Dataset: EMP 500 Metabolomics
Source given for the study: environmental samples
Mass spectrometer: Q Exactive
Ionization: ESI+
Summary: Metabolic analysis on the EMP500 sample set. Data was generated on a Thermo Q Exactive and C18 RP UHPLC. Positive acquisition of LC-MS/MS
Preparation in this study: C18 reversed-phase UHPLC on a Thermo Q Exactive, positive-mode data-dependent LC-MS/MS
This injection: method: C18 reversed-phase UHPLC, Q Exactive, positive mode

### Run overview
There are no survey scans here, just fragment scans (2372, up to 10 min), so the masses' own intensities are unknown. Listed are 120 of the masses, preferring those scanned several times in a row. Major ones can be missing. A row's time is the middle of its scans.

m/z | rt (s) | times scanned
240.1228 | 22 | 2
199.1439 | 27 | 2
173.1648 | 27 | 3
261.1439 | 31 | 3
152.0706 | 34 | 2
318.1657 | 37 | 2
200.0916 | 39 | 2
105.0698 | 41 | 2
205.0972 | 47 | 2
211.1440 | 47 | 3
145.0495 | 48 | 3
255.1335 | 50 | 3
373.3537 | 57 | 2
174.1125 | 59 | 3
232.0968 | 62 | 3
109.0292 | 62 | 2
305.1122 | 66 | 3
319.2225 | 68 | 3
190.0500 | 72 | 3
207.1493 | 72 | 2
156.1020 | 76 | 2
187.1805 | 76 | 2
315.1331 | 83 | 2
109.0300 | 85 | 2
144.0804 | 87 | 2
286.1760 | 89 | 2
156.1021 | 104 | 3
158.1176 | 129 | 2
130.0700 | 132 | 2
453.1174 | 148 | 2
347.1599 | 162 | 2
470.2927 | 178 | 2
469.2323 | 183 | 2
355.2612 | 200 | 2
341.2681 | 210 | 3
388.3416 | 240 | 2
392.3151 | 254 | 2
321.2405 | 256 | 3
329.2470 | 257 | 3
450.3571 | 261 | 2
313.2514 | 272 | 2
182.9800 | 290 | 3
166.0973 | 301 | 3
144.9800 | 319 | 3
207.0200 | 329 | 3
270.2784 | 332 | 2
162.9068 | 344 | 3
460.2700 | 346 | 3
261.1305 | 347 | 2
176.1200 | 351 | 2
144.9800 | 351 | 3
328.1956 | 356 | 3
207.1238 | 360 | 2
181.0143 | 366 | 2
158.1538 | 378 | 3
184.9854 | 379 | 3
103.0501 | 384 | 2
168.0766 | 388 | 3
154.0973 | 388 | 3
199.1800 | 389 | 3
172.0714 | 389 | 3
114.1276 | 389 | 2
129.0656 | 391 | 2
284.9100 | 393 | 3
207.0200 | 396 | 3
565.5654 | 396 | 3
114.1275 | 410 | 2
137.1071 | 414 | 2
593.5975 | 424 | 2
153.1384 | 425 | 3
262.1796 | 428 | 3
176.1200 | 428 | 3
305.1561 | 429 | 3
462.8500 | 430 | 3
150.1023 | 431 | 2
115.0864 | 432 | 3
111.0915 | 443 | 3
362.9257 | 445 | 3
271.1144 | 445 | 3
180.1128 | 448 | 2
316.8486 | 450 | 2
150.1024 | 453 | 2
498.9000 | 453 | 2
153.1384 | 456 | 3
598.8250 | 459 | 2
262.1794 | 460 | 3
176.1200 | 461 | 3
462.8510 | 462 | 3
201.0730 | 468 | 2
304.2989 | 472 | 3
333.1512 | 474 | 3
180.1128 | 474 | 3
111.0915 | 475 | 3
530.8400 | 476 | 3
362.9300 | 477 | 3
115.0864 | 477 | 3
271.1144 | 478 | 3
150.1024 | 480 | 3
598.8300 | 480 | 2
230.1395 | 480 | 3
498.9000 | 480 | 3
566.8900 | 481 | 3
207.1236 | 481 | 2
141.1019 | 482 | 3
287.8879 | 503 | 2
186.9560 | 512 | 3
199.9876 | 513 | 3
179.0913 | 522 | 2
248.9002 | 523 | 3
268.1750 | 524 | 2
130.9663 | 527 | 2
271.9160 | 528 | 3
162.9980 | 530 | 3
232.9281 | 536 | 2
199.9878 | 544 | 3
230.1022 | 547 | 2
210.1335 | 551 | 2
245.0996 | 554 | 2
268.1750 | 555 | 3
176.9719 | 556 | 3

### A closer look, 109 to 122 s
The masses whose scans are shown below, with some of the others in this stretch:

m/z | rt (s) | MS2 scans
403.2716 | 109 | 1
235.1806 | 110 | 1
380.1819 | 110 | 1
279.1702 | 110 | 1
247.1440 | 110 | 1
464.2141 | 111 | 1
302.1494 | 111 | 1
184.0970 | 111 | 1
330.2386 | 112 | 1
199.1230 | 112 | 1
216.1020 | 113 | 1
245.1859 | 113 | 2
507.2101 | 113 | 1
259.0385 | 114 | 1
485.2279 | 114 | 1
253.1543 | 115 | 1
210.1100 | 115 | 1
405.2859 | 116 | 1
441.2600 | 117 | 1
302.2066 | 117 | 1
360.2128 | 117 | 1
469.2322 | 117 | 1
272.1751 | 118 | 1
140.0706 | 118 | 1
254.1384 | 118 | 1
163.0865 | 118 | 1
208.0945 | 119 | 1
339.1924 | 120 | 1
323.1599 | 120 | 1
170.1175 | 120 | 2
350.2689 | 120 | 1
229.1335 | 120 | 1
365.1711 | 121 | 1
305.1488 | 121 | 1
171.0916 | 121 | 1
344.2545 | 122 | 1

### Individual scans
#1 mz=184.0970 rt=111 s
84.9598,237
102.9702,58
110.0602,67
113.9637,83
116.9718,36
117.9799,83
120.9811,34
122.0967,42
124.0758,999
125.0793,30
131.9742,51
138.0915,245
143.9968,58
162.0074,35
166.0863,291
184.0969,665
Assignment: Likely formula C9H13NO3 ([M+H]+, ion C9H14NO3+). (p = 0.89).
Possible structures for C9H13NO3 [M+H]+ (probability): CC1(C)OC(=O)C2C(=O)NCCC21 (0.07); O=C(O)CC12CCCN1C(=O)CC2 (in silico) (0.04); none of these (0.89)
Annotated peaks: 184.0969: C9H14NO3+ (precursor); 166.0863: C9H12NO2+ loss of H2O; 138.0915: C8H12NO+ loss of CH2O2; 124.0758: C7H10NO+ loss of C2H4O2; 122.0967: C8H12N+ loss of CH2O3; 110.0602: C6H8NO+ loss of C3H6O2

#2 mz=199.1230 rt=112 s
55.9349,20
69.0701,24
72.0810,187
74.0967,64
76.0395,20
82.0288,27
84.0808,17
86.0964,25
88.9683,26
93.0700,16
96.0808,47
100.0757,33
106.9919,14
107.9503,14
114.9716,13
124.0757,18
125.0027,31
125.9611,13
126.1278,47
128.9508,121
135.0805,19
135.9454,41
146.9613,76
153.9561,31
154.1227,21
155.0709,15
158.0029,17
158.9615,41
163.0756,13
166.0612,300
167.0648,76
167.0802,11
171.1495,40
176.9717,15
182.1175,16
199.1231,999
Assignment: Small ions: 93.0700 C7H9+, 74.0967 C4H12N+.

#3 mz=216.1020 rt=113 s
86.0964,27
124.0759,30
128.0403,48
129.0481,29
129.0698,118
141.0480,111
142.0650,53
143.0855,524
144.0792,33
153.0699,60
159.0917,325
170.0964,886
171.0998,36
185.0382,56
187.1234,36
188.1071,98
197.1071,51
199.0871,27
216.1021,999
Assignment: Likely formula C13H13NO2 ([M+H]+, ion C13H14NO2+). (p = 0.82).
Annotated peaks: 216.1021: C13H14NO2+ (precursor); 188.1071: C12H14NO+ loss of CO; 170.0964: C12H12N+ loss of CH2O2; 153.0699: C12H9+ loss of CH5NO2; 143.0855: C11H11+ loss of C2H3NO2; 142.0650: C10H8N+ loss of C3H6O2; 129.0698: C10H9+ loss of C3H5NO2

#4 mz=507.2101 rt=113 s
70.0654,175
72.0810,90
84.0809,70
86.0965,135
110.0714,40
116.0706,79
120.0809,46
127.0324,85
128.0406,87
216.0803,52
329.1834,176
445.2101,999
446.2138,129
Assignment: Small ions: 116.0706 C5H10NO2+, 86.0965 C5H12N+, 84.0809 C5H10N+, 72.0810 C4H10N+, 70.0654 C4H8N+. Often a marker: 70.0654 (proline immonium); isomers are possible.

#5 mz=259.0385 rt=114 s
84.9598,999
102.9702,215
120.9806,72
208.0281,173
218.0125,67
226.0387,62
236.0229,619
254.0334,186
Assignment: Reads as calcium adduct ion (CaC11H11N2O3+). (p = 0.64)

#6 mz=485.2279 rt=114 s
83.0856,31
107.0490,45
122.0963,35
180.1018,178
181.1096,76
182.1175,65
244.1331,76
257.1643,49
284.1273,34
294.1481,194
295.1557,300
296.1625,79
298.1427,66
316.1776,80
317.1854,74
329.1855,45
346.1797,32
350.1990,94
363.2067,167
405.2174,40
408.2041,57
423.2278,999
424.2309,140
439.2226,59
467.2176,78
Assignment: Candidate ion formulas, none certain: C26H33N2O7+, score 0.84. Top candidate: [M+H]+ of C26H32N2O7. Under C26H33N2O7+: assigned ions: 467.2176 C26H31N2O6+, 439.2226 C25H31N2O5+, 423.2278 C25H31N2O4+, 363.2067 C23H27N2O2+, 329.1855 C19H25N2O3+, 317.1854 C18H25N2O3+, 298.1427 C18H20NO3+, 295.1557 C16H23O5+, 294.1481 C19H20NO2+, 257.1643 C16H21N2O+, 244.1331 C15H18NO2+, 182.1175 C10H16NO2+, 180.1018 C10H14NO2+, 107.0490 C7H7O+.

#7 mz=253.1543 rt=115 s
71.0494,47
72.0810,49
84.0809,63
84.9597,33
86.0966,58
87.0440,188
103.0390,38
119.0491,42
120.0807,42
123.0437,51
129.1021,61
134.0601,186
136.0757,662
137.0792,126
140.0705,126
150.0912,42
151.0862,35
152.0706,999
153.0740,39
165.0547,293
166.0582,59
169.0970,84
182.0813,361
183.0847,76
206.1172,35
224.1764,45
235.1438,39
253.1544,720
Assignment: Likely formula C13H20N2O3 ([M+H]+, ion C13H21N2O3+). (p = 0.88). Likely class: Pyridines and derivatives. A better scan would help confirm this.
Annotated peaks: 253.1544: C13H21N2O3+ (precursor); 182.0813: C9H12NO3+ loss of C4H9N; 169.0970: C8H13N2O2+ loss of C5H8O; 165.0547: C9H9O3+ loss of C4H12N2; 152.0706: C8H10NO2+; 150.0912: C9H12NO+; 140.0705: C7H10NO2+; 136.0757: C8H10NO+; 134.0601: C8H8NO+; 129.1021: C6H13N2O+; 123.0437: C7H7O2+; 120.0807: C8H10N+; 119.0491: C8H7O+; 87.0440: C4H7O2+; 86.0966: C5H12N+; 84.0809: C5H10N+; 72.0810: C4H10N+; 71.0494: C4H7O+

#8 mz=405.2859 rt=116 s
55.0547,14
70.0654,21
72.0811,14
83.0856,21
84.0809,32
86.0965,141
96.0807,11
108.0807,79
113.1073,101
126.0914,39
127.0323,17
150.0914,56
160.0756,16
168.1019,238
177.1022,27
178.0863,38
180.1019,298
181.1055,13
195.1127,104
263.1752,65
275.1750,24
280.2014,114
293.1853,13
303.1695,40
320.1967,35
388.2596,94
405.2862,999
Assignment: Best ion formula, uncertain: C22H37N4O3+. (p = 0.78).
Annotated peaks: 405.2862: C22H37N4O3+ (precursor); 388.2596: C22H34N3O3+ loss of NH3; 320.1967: C17H26N3O3+ loss of C5H11N; 303.1695: C17H23N2O3+; 293.1853: C16H25N2O3+; 280.2014: C15H26N3O2+; 275.1750: C16H23N2O2+; 263.1752: C15H23N2O2+; 195.1127: C10H15N2O2+; 180.1019: C10H14NO2+; 178.0863: C10H12NO2+; 177.1022: C10H13N2O+; 168.1019: C9H14NO2+; 160.0756: C10H10NO+; 150.0914: C9H12NO+; 126.0914: C7H12NO+; 113.1073: C6H13N2+; 108.0807: C7H10N+; 86.0965: C5H12N+; 84.0809: C5H10N+; 83.0856: C6H11+; 72.0811: C4H10N+; 70.0654: C4H8N+; 55.0547: C4H7+

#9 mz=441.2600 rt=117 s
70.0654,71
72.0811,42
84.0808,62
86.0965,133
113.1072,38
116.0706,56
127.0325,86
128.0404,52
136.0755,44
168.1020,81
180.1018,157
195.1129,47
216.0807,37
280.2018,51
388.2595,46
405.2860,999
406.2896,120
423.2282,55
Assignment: Small ions: 116.0706 C5H10NO2+, 86.0965 C5H12N+, 84.0808 C5H10N+, 70.0654 C4H8N+.

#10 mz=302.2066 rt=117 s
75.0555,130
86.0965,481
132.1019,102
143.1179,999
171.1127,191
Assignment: Likely formula C14H27N3O4 ([M+H]+, ion C14H28N3O4+). (p = 0.98).
Possible structures for C14H27N3O4 [M+H]+ (probability): Gly-Ile-Ile, CCC(C)C(NC(=O)C(NC(=O)CN)C(C)CC)C(=O)O (0.17); Gly-Leu-Ile, CCC(C)C(NC(=O)C(CC(C)C)NC(=O)CN)C(=O)O (0.05); Gly-Ile-Leu, CCC(C)C(NC(=O)CN)C(=O)NC(CC(C)C)C(=O)O (0.04); none of these (0.74)
Annotated peaks: 171.1127: C8H15N2O2+; 143.1179: C7H15N2O+; 132.1019: C6H14NO2+; 86.0965: C5H12N+; 75.0555: C2H7N2O+

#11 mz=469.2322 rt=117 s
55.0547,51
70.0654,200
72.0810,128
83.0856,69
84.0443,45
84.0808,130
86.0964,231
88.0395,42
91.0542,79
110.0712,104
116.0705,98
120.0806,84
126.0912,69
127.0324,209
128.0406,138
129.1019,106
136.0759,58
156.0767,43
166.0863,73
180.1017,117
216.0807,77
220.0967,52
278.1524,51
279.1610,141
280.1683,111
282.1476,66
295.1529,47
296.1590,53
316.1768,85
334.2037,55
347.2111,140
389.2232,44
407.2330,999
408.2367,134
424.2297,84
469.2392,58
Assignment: Small ions: 136.0759 C8H10NO+, 120.0806 C8H10N+, 116.0705 C5H10NO2+, 91.0542 C7H7+, 86.0964 C5H12N+, 84.0808 C5H10N+, 83.0856 C6H11+, 72.0810 C4H10N+, 70.0654 C4H8N+, 55.0547 C4H7+. Often a marker: 86.0964 (leucine or isoleucine immonium), 70.0654 (proline immonium); isomers are possible.

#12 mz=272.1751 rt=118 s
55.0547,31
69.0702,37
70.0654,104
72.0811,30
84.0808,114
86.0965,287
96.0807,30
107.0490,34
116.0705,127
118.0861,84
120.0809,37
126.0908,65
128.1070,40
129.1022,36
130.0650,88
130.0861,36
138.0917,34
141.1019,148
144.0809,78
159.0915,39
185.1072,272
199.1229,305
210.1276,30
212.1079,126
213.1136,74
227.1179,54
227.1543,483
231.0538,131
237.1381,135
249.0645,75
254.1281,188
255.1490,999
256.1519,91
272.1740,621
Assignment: The ion is C16H22N3O+. (p = 0.96).
Annotated peaks: 272.1740: C16H22N3O+ (precursor); 255.1490: C16H19N2O+ loss of NH3; 237.1381: C16H17N2+ loss of H2O + NH3; 227.1543: C15H19N2+ loss of CH3NO; 227.1179: C14H15N2O+ loss of C2H7N; 212.1079: C14H14NO+ loss of C2H8N2; 199.1229: C13H15N2+ loss of C3H7NO; 185.1072: C12H13N2+ loss of C4H9NO; 144.0809: C10H10N+; 141.1019: C7H13N2O+; 130.0650: C9H8N+; 126.0908: C7H12NO+; 86.0965: C5H12N+; 84.0808: C5H10N+; 70.0654: C4H8N+

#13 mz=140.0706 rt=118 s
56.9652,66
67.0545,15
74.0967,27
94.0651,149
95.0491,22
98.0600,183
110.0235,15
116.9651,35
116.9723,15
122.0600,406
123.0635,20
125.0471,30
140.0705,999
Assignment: The ion is C7H10NO2+. (p = 1.00).
Annotated peaks: 140.0705: C7H10NO2+ (precursor); 122.0600: C7H8NO+ loss of H2O; 98.0600: C5H8NO+ loss of C2H2O; 95.0491: C6H7O+ loss of CH3NO; 94.0651: C6H8N+ loss of CH2O2

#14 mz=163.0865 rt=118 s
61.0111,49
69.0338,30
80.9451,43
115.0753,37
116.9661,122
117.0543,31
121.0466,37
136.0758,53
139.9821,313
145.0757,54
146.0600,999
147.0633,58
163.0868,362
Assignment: The ion is C9H11N2O+. (p = 0.99).
Annotated peaks: 163.0868: C9H11N2O+ (precursor); 146.0600: C9H8NO+ loss of NH3; 145.0757: C9H9N2+ loss of H2O; 136.0758: C8H10NO+ loss of HCN

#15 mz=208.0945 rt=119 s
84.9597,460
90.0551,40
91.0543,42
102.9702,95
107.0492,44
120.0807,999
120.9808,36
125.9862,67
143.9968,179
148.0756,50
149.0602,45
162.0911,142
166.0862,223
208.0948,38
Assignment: The ion is C9H15NNaO3+. This ion alone may not settle the call. (p = 0.95).
Annotated peaks: 208.0948: C9H15NNaO3+ (precursor); 166.0862: C9H12NO2+; 149.0602: C9H9O2+; 148.0756: C9H10NO+; 120.0807: C8H10N+; 107.0492: C7H7O+; 91.0543: C7H7+

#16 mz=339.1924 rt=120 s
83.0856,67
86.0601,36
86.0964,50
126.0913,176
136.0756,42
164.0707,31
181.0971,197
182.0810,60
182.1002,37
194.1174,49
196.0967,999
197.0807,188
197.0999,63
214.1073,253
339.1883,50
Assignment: Small ions: 86.0964 C5H12N+, 83.0856 C6H11+.

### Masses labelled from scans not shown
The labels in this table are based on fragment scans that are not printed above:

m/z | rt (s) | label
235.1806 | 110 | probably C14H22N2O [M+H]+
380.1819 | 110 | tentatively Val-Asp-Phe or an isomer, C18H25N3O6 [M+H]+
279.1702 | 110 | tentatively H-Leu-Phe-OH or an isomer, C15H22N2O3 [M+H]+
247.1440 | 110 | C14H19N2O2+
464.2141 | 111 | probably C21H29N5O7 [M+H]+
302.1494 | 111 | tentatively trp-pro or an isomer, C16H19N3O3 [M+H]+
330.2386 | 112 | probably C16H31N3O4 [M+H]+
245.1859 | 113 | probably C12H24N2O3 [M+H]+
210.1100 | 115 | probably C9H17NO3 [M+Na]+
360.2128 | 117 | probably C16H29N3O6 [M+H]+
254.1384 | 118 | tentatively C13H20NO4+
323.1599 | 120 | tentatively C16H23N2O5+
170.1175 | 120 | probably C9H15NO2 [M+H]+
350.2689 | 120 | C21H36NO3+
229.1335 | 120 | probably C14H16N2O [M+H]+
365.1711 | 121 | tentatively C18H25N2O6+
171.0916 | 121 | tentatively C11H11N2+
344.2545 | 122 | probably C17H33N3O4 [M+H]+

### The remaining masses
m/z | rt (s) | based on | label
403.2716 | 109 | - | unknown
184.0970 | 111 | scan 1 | probably C9H13NO3 [M+H]+
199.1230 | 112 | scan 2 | unknown
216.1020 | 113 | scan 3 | probably C13H13NO2 [M+H]+
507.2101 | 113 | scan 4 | unknown
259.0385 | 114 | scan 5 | probably a calcium adduct ion
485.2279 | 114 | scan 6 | unknown
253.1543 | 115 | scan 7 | probably C13H20N2O3 [M+H]+
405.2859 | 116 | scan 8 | tentatively C22H37N4O3+
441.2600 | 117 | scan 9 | unknown
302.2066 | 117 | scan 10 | probably C14H27N3O4 [M+H]+
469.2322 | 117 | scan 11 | unknown
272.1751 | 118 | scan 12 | C16H22N3O+
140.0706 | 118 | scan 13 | C7H10NO2+
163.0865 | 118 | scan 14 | C9H11N2O+
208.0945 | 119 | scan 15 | probably C9H15NNaO3+
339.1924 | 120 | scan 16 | unknown
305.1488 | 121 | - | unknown